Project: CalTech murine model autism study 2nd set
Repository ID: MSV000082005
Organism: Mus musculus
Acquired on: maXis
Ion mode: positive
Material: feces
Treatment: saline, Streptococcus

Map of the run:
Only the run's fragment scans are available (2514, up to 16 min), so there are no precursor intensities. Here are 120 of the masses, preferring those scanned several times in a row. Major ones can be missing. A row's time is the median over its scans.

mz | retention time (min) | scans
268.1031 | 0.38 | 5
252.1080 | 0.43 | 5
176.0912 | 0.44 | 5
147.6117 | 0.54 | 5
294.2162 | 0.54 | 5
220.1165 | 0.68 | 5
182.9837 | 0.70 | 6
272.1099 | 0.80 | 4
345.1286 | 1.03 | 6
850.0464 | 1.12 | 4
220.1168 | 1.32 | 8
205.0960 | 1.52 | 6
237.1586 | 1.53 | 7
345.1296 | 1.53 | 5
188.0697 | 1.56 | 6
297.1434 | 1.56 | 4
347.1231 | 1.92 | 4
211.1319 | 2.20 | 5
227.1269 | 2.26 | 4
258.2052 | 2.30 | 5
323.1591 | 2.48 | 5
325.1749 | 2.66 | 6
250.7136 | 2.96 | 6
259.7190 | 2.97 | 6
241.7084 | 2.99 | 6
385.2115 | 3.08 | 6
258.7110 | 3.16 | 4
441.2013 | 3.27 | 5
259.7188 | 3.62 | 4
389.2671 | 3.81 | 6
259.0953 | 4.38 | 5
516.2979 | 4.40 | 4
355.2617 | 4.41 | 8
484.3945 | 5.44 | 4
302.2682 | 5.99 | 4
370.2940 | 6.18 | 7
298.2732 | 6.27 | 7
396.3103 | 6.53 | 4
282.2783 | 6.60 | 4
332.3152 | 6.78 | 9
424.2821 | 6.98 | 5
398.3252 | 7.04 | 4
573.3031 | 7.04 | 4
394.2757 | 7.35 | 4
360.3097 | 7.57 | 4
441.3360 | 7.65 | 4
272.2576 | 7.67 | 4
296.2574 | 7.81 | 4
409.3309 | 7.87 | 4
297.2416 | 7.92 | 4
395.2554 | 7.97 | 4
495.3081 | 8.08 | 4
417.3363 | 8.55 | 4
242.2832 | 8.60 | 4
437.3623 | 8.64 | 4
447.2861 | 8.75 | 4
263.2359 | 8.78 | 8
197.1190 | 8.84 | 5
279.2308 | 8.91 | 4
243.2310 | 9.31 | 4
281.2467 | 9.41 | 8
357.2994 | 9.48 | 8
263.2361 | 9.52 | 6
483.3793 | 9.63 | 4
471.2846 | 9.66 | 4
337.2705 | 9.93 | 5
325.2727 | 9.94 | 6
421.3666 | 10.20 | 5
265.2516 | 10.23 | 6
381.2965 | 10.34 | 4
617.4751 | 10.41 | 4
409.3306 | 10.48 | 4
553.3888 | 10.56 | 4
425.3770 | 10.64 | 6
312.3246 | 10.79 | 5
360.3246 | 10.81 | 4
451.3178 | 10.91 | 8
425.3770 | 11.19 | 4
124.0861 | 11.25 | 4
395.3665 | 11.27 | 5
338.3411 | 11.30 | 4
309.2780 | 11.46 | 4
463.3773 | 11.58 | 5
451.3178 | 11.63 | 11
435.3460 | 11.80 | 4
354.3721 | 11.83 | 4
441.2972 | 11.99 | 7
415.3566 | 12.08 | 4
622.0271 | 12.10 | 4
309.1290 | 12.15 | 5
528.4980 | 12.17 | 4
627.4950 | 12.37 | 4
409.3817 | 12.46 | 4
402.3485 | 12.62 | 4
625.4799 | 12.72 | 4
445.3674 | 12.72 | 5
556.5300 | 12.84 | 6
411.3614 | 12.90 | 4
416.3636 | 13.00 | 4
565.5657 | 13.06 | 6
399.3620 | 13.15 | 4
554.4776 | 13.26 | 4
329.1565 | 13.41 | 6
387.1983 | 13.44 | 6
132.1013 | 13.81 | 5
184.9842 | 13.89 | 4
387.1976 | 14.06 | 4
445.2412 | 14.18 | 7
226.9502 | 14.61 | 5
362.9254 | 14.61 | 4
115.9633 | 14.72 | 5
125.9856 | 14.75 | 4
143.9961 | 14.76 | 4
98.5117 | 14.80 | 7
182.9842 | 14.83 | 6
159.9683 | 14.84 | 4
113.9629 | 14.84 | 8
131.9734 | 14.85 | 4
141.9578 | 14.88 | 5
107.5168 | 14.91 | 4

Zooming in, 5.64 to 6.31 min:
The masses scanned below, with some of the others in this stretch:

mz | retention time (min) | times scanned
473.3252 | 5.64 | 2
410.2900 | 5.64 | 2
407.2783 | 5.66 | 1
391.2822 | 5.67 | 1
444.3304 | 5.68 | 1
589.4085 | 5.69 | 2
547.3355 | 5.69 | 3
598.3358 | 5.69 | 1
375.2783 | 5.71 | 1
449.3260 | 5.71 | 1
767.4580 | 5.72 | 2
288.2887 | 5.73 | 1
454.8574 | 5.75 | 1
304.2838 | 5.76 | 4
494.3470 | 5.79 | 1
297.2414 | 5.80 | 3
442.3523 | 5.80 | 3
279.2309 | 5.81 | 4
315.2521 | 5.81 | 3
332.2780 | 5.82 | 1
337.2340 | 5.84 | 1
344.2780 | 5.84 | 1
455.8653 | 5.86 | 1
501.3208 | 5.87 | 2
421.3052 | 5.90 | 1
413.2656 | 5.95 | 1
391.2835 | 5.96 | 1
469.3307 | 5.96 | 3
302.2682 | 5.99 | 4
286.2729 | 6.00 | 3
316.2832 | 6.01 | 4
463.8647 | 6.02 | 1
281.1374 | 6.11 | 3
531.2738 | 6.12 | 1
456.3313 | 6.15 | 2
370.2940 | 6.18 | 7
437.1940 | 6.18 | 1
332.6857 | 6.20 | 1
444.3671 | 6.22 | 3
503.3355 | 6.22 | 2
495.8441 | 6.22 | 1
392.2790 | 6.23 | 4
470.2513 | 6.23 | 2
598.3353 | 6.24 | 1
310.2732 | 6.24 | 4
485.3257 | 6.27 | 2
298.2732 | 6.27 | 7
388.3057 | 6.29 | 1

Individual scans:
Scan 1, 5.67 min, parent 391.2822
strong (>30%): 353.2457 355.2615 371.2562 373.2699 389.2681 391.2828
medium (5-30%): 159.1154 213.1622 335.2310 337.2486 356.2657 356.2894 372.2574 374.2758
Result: Composition C24H39O4+; not identified further.

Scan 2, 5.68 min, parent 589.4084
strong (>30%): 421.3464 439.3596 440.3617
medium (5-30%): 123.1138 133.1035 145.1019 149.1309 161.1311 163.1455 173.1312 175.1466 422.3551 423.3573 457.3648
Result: Composition C35H57O7+; not identified further.

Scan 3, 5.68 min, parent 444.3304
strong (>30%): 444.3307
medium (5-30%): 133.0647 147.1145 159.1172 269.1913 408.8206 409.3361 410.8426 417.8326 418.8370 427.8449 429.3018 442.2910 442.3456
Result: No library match. No formula scored well.

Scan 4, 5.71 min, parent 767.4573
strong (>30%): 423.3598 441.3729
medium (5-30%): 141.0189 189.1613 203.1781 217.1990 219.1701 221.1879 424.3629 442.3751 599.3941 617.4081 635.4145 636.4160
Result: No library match. No formula scored well. Losses from the precursor: C5H8O4 to 635.4145.

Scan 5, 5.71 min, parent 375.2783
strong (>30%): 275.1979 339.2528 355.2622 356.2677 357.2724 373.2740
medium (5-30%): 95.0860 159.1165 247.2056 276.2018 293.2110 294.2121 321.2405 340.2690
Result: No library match. No formula scored well. Small ions: 159.1165 C12H15+.

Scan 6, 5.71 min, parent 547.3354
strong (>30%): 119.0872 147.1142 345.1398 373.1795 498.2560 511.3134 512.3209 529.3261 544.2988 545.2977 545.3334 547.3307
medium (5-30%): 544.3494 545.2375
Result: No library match. No formula scored well. Losses from the precursor: 2 H2O to 511.3134.

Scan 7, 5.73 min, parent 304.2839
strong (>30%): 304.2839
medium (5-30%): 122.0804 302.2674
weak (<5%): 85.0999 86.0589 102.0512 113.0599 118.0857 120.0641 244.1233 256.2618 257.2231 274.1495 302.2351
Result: Composition C17H38NO3+; not identified further. Confidence 0.90.
Annotated peaks:
304.2839 C17H38NO3+ precursor
256.2618 C16H34NO+
122.0804 C4H12NO3+
120.0641 C4H10NO3+
118.0857 C5H12NO2+
113.0599 C6H9O2+
86.0589 C4H8NO+
85.0999 C6H13+

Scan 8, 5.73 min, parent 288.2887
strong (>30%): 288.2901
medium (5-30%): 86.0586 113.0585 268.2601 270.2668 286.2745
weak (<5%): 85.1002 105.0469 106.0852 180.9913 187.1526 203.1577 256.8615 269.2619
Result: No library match. No formula scored well. Small ions: 106.0852 C4H12NO2+, 85.1002 C6H13+.

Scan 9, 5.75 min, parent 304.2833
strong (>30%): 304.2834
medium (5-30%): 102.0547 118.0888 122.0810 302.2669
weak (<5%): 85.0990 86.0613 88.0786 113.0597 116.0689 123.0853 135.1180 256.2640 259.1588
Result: Ion formula probably C17H38NO3+. Confidence 0.81.
Annotated peaks:
304.2834 C17H38NO3+ precursor
122.0810 C4H12NO3+
113.0597 C6H9O2+
102.0547 C4H8NO2+

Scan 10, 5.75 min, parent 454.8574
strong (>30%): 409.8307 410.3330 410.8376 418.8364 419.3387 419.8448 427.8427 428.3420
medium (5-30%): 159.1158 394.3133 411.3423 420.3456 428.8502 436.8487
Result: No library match. No formula scored well. Losses from the precursor: 2 H2O to 418.8364. Small ions: 159.1158 C12H15+.

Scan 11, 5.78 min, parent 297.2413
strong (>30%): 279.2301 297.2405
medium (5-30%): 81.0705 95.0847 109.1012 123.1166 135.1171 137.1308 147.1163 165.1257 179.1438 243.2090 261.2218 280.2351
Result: Likely formula C18H32O3 ([M+H]+, ion C18H33O3+). This scan alone may not settle the call. Confidence 0.87.
Annotated peaks:
297.2405 C18H33O3+ precursor
279.2301 C18H31O2+
243.2090 C18H27+
165.1257 C11H17O+
147.1163 C11H15+
137.1308 C10H17+
135.1171 C10H15+
123.1166 C9H15+
109.1012 C8H13+
95.0847 C7H11+
81.0705 C6H9+

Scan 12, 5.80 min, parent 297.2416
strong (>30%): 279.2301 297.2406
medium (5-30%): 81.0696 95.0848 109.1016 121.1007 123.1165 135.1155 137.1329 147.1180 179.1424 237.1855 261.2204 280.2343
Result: Composition C18H33O3+; not identified further. Confidence 1.00.
Annotated peaks:
297.2406 C18H33O3+ precursor
279.2301 C18H31O2+
261.2204 C18H29O+
179.1424 C12H19O+
135.1155 C10H15+
123.1165 C9H15+
121.1007 C9H13+
109.1016 C8H13+
95.0848 C7H11+
81.0696 C6H9+

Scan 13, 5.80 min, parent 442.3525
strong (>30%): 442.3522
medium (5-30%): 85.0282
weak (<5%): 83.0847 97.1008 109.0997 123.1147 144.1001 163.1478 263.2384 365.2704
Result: Lipid: CAR 18:1;O (C25H47NO5, [M+H]+). The places of the oxygens and of any double bond are not determined.
Annotated peaks:
442.3522 C25H48NO5+ precursor
163.1478 C12H19+
109.0997 C8H13+
97.1008 C7H13+
85.0282 C4H5O2+
83.0847 C6H11+

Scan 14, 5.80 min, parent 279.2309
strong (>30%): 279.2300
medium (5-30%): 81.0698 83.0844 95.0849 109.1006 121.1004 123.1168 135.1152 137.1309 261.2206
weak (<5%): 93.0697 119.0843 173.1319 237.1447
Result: Elutes with scan 11, and together they fit one molecule, C18H32O3, as [M+H]+ there and [M+H-H2O]+ here. That would make the ion C18H31O2+.
Annotated peaks:
279.2300 C18H31O2+ precursor
261.2206 C18H29O+
137.1309 C10H17+
135.1152 C10H15+
123.1168 C9H15+
121.1004 C9H13+
119.0843 C9H11+
109.1006 C8H13+
95.0849 C7H11+
93.0697 C7H9+
83.0844 C6H11+
81.0698 C6H9+

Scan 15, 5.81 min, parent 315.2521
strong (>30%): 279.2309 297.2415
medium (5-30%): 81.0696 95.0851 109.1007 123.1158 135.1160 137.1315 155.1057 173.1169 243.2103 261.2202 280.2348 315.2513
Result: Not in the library, but it fragments like FA 18:2;O offset by +18.0106 = +H2O. (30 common, 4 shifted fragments) Ion formula C18H35O4+. The link is tentative.
Annotated peaks:
315.2513 C18H35O4+ precursor
297.2415 C18H33O3+
279.2309 C18H31O2+
261.2202 C18H29O+
243.2103 C18H27+
137.1315 C10H17+
135.1160 C10H15+
123.1158 C9H15+
109.1007 C8H13+
95.0851 C7H11+
81.0696 C6H9+

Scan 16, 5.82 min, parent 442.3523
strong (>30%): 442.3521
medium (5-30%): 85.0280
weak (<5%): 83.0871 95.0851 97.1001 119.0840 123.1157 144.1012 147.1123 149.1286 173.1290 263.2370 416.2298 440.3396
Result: [M+H]+ of CAR 18:1;O, C25H47NO5 (rule-based lipid annotation).
Annotated peaks:
442.3521 C25H48NO5+ precursor
144.1012 C7H14NO2+
123.1157 C9H15+
119.0840 C9H11+
97.1001 C7H13+
95.0851 C7H11+
85.0280 C4H5O2+

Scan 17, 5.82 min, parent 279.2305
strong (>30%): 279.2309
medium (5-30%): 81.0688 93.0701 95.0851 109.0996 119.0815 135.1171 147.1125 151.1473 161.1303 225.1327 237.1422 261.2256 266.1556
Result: Appears at about the same time as scan 11, and together they fit one molecule, C18H32O3, as [M+H]+ there and [M+H-H2O]+ here. That would make the ion C18H31O2+.

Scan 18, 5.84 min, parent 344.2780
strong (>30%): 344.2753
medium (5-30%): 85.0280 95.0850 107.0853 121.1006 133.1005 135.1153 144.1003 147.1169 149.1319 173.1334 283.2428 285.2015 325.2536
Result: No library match. No formula scored well. Small ions: 133.1005 C10H13+, 121.1006 C9H13+, 107.0853 C8H11+, 95.0850 C7H11+, 85.0280 C4H5O2+.

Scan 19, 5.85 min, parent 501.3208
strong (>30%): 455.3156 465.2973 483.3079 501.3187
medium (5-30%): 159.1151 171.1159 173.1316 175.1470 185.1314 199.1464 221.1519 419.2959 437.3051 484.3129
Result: Composition C30H45O6+; not identified further. Confidence 1.00.
Annotated peaks:
501.3187 C30H45O6+ precursor
483.3079 C30H43O5+
465.2973 C30H41O4+
221.1519 C14H21O2+
199.1464 C15H19+
185.1314 C14H17+
175.1470 C13H19+
173.1316 C13H17+
171.1159 C13H15+
159.1151 C12H15+

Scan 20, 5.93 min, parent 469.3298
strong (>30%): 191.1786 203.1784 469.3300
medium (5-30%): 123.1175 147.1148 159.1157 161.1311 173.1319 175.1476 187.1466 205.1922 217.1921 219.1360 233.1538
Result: Composition C30H45O4+; not identified further. Confidence 1.00. Class: Prenol lipids.
Annotated peaks:
469.3300 C30H45O4+ precursor
219.1360 C14H19O2+
203.1784 C15H23+
191.1786 C14H23+
187.1466 C14H19+
175.1476 C13H19+
173.1319 C13H17+
161.1311 C12H17+
159.1157 C12H15+

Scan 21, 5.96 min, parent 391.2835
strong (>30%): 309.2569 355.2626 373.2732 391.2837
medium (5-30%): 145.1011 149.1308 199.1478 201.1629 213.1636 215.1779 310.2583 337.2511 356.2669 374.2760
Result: [M+H]+ of C24H38O4. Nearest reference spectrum 12-Ketolithocholic acid, CC(CCC(=O)O)C1CCC2C3CCC4CC(O)CCC4(C)C3CC(=O)C12C; the fit is partial, so an isomer is as likely.
Annotated peaks:
391.2837 C24H39O4+ precursor
373.2732 C24H37O3+
355.2626 C24H35O2+
337.2511 C24H33O+
309.2569 C23H33+
215.1779 C16H23+
213.1636 C16H21+
201.1629 C15H21+
199.1478 C15H19+
149.1308 C11H17+
145.1011 C11H13+

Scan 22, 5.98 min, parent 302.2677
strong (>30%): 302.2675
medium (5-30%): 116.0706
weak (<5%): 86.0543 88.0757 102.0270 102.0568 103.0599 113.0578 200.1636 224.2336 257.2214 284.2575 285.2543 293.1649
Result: Ion formula probably C17H36NO3+. Confidence 0.86.
Annotated peaks:
302.2675 C17H36NO3+ precursor
284.2575 C17H34NO2+
200.1636 C11H22NO2+
116.0706 C5H10NO2+
88.0757 C4H10NO+

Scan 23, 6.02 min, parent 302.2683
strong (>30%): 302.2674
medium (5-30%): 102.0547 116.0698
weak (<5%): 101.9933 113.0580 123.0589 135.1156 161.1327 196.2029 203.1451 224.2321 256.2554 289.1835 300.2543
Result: Composition C17H36NO3+; not identified further. Confidence 0.97.
Structure candidates, most likely first:
2-tetradecyloxirane-2-carboxylic acid, CCCCCCCCCCCCCCC1(C(=O)O)CO1 as [M+NH4]+: 0.07
2-dodecylpiperidine-3,4,5-triol, CCCCCCCCCCCCC1NCC(O)C(O)C1O as [M+H]+: 0.03
not listed: 0.90
Annotated peaks:
302.2674 C17H36NO3+ precursor
161.1327 C12H17+
135.1156 C10H15+
116.0698 C5H10NO2+
102.0547 C4H8NO2+

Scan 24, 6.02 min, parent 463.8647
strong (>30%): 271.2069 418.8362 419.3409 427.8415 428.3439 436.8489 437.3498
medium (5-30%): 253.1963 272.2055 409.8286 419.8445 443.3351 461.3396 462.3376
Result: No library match. No formula scored well. Losses from the precursor: 2 H2O to 427.8415.

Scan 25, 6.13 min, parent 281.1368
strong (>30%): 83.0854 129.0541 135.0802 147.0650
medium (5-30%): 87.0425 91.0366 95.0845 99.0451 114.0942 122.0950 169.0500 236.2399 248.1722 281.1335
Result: Composition C15H21O5+; not identified further. This scan alone may not settle the call.

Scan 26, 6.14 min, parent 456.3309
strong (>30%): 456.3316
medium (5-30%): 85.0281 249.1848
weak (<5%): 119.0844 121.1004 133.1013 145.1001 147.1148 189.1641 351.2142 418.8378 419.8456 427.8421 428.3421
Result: Ion formula probably C25H46NO6+.

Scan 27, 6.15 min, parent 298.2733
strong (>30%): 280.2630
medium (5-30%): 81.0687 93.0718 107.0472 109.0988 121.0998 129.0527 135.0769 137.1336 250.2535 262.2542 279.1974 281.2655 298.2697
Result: Likely formula C18H35NO2 ([M+H]+, ion C18H36NO2+). This scan alone may not settle the call. Confidence 0.75.
Annotated peaks:
298.2697 C18H36NO2+ precursor
280.2630 C18H34NO+
121.0998 C9H13+
81.0687 C6H9+

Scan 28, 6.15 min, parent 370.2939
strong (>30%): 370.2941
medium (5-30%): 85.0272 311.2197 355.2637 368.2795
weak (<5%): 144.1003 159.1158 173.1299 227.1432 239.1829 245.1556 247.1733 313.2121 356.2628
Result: acylcarnitine; CAR 14:1; C21H39NO4; [M+H]+.
Annotated peaks:
370.2941 C21H40NO4+ precursor
311.2197 C18H31O4+
159.1158 C12H15+
144.1003 C7H14NO2+
85.0272 C4H5O2+

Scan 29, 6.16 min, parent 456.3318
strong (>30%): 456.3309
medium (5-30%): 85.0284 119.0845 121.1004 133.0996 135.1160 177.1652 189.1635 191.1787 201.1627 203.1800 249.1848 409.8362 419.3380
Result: Lipid: CAR 18:2;O2 (C25H45NO6, [M+H]+).
Annotated peaks:
456.3309 C25H46NO6+ precursor
249.1848 C16H25O2+
201.1627 C15H21+
191.1787 C14H23+
189.1635 C14H21+
135.1160 C10H15+
133.0996 C10H13+
121.1004 C9H13+
119.0845 C9H11+
85.0284 C4H5O2+

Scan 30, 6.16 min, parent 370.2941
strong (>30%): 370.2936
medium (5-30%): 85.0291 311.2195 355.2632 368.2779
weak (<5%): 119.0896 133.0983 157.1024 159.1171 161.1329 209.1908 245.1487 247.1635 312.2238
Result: acylcarnitine; CAR 14:1; C21H39NO4; [M+H]+.
Annotated peaks:
370.2936 C21H40NO4+ precursor
311.2195 C18H31O4+

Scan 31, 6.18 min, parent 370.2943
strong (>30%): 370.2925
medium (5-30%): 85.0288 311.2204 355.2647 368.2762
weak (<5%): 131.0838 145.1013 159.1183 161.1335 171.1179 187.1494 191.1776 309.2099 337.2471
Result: Composition C21H40NO4+; not identified further. Confidence 0.96.
Annotated peaks:
370.2925 C21H40NO4+ precursor
311.2204 C18H31O4+
191.1776 C14H23+
145.1013 C11H13+
85.0288 C4H5O2+

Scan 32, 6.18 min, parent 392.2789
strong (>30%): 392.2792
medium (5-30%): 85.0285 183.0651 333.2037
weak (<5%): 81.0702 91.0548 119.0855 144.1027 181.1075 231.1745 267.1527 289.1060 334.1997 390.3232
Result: Ion formula probably C23H38NO4+. Confidence 0.89. Class: Fatty Acyls.
Annotated peaks:
392.2792 C23H38NO4+ precursor
334.1997 C19H28NO4+
333.2037 C20H29O4+
183.0651 C9H11O4+
119.0855 C9H11+
85.0285 C4H5O2+
81.0702 C6H9+

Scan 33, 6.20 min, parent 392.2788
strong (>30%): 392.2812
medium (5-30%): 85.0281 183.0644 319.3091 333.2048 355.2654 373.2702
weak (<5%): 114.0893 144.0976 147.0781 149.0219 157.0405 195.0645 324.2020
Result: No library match. No formula scored well. Losses from the precursor: C3H9N to 333.2048. Small ions: 85.0281 C4H5O2+.

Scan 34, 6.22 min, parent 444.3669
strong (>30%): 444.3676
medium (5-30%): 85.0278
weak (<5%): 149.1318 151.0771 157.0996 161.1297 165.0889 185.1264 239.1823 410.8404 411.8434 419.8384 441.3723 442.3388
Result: Ion formula probably C25H50NO5+.

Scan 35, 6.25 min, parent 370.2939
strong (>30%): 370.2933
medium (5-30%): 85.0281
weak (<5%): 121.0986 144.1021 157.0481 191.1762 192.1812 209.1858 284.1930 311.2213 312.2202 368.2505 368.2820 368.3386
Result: CAR 14:1, C21H39NO4, [M+H]+; acylcarnitine by its class-specific fragments.
Annotated peaks:
370.2933 C21H40NO4+ precursor
311.2213 C18H31O4+
157.0481 C7H9O4+
144.1021 C7H14NO2+
85.0281 C4H5O2+

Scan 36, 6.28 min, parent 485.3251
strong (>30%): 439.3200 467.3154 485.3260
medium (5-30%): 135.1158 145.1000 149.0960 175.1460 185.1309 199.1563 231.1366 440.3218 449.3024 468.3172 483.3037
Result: Composition C30H45O5+; not identified further. Confidence 1.00.
Annotated peaks:
485.3260 C30H45O5+ precursor
467.3154 C30H43O4+
449.3024 C30H41O3+
439.3200 C29H43O3+
231.1366 C15H19O2+
185.1309 C14H17+
149.0960 C10H13O+
145.1000 C11H13+
135.1158 C10H15+

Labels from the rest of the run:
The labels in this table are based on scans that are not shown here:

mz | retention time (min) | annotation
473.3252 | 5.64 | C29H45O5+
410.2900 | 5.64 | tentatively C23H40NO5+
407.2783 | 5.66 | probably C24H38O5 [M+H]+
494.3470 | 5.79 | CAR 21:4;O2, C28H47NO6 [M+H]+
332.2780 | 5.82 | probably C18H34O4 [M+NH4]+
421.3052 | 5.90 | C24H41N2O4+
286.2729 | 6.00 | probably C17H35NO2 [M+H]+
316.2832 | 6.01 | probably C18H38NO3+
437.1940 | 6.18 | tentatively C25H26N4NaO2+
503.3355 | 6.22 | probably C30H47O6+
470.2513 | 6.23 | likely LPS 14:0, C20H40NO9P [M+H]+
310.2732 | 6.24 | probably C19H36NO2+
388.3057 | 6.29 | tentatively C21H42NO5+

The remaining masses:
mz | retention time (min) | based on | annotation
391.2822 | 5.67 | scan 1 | probably C24H39O4+
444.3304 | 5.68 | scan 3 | not assigned
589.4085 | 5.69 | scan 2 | probably C35H57O7+
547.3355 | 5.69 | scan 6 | not assigned
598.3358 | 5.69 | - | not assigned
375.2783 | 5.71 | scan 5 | not assigned
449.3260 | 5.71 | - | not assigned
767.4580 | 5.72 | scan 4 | not assigned
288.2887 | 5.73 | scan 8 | not assigned
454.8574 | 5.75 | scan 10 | not assigned
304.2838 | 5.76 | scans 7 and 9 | C17H38NO3+
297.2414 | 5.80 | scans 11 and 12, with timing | probably [M+H-H2O]+ of the molecule that gives 332.2780 (C18H34O4)
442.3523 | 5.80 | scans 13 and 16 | CAR 18:1;O, C25H47NO5 [M+H]+
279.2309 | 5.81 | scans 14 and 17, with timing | probably [M+H-2H2O]+ of the molecule that gives 332.2780 (C18H34O4)
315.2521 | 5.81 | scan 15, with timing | probably [M+H]+ of the molecule that gives 332.2780 (C18H34O4)
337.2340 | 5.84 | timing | probably [M+Na]+ of the molecule that gives 332.2780 (C18H34O4)
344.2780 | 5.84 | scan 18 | not assigned
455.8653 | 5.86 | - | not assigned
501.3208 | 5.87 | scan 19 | C30H45O6+
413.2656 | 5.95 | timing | probably [M+Na]+ of the molecule that gives 391.2835 (tentatively 12-Ketolithocholic acid or an isomer)
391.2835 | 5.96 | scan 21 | tentatively 12-Ketolithocholic acid or an isomer, C24H38O4 [M+H]+
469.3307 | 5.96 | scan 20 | C30H45O4+
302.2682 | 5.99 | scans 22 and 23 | tentatively C17H36NO3+
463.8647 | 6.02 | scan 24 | not assigned
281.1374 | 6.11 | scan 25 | probably C15H21O5+
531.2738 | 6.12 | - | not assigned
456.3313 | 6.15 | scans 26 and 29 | CAR 18:2;O2, C25H45NO6 [M+H]+
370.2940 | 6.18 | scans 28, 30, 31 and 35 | CAR 14:1, C21H39NO4 [M+H]+
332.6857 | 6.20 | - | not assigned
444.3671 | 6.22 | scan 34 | tentatively C25H50NO5+
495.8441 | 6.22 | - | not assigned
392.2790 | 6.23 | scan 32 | tentatively C23H38NO4+
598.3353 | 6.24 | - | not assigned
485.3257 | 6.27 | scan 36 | C30H45O5+
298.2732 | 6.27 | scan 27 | probably C18H35NO2 [M+H]+

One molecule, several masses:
- At 5.82 min, 5 masses probably come from one molecule, C18H34O4: 332.2780 [M+NH4]+, 315.2521 [M+H]+, 337.2340 [M+Na]+, 297.2414 [M+H-H2O]+ and 279.2309 [M+H-2H2O]+.
- At 5.96 min, 2 masses probably come from one molecule, tentatively 12-Ketolithocholic acid or an isomer (C24H38O4): 391.2835 [M+H]+ and 413.2656 [M+Na]+.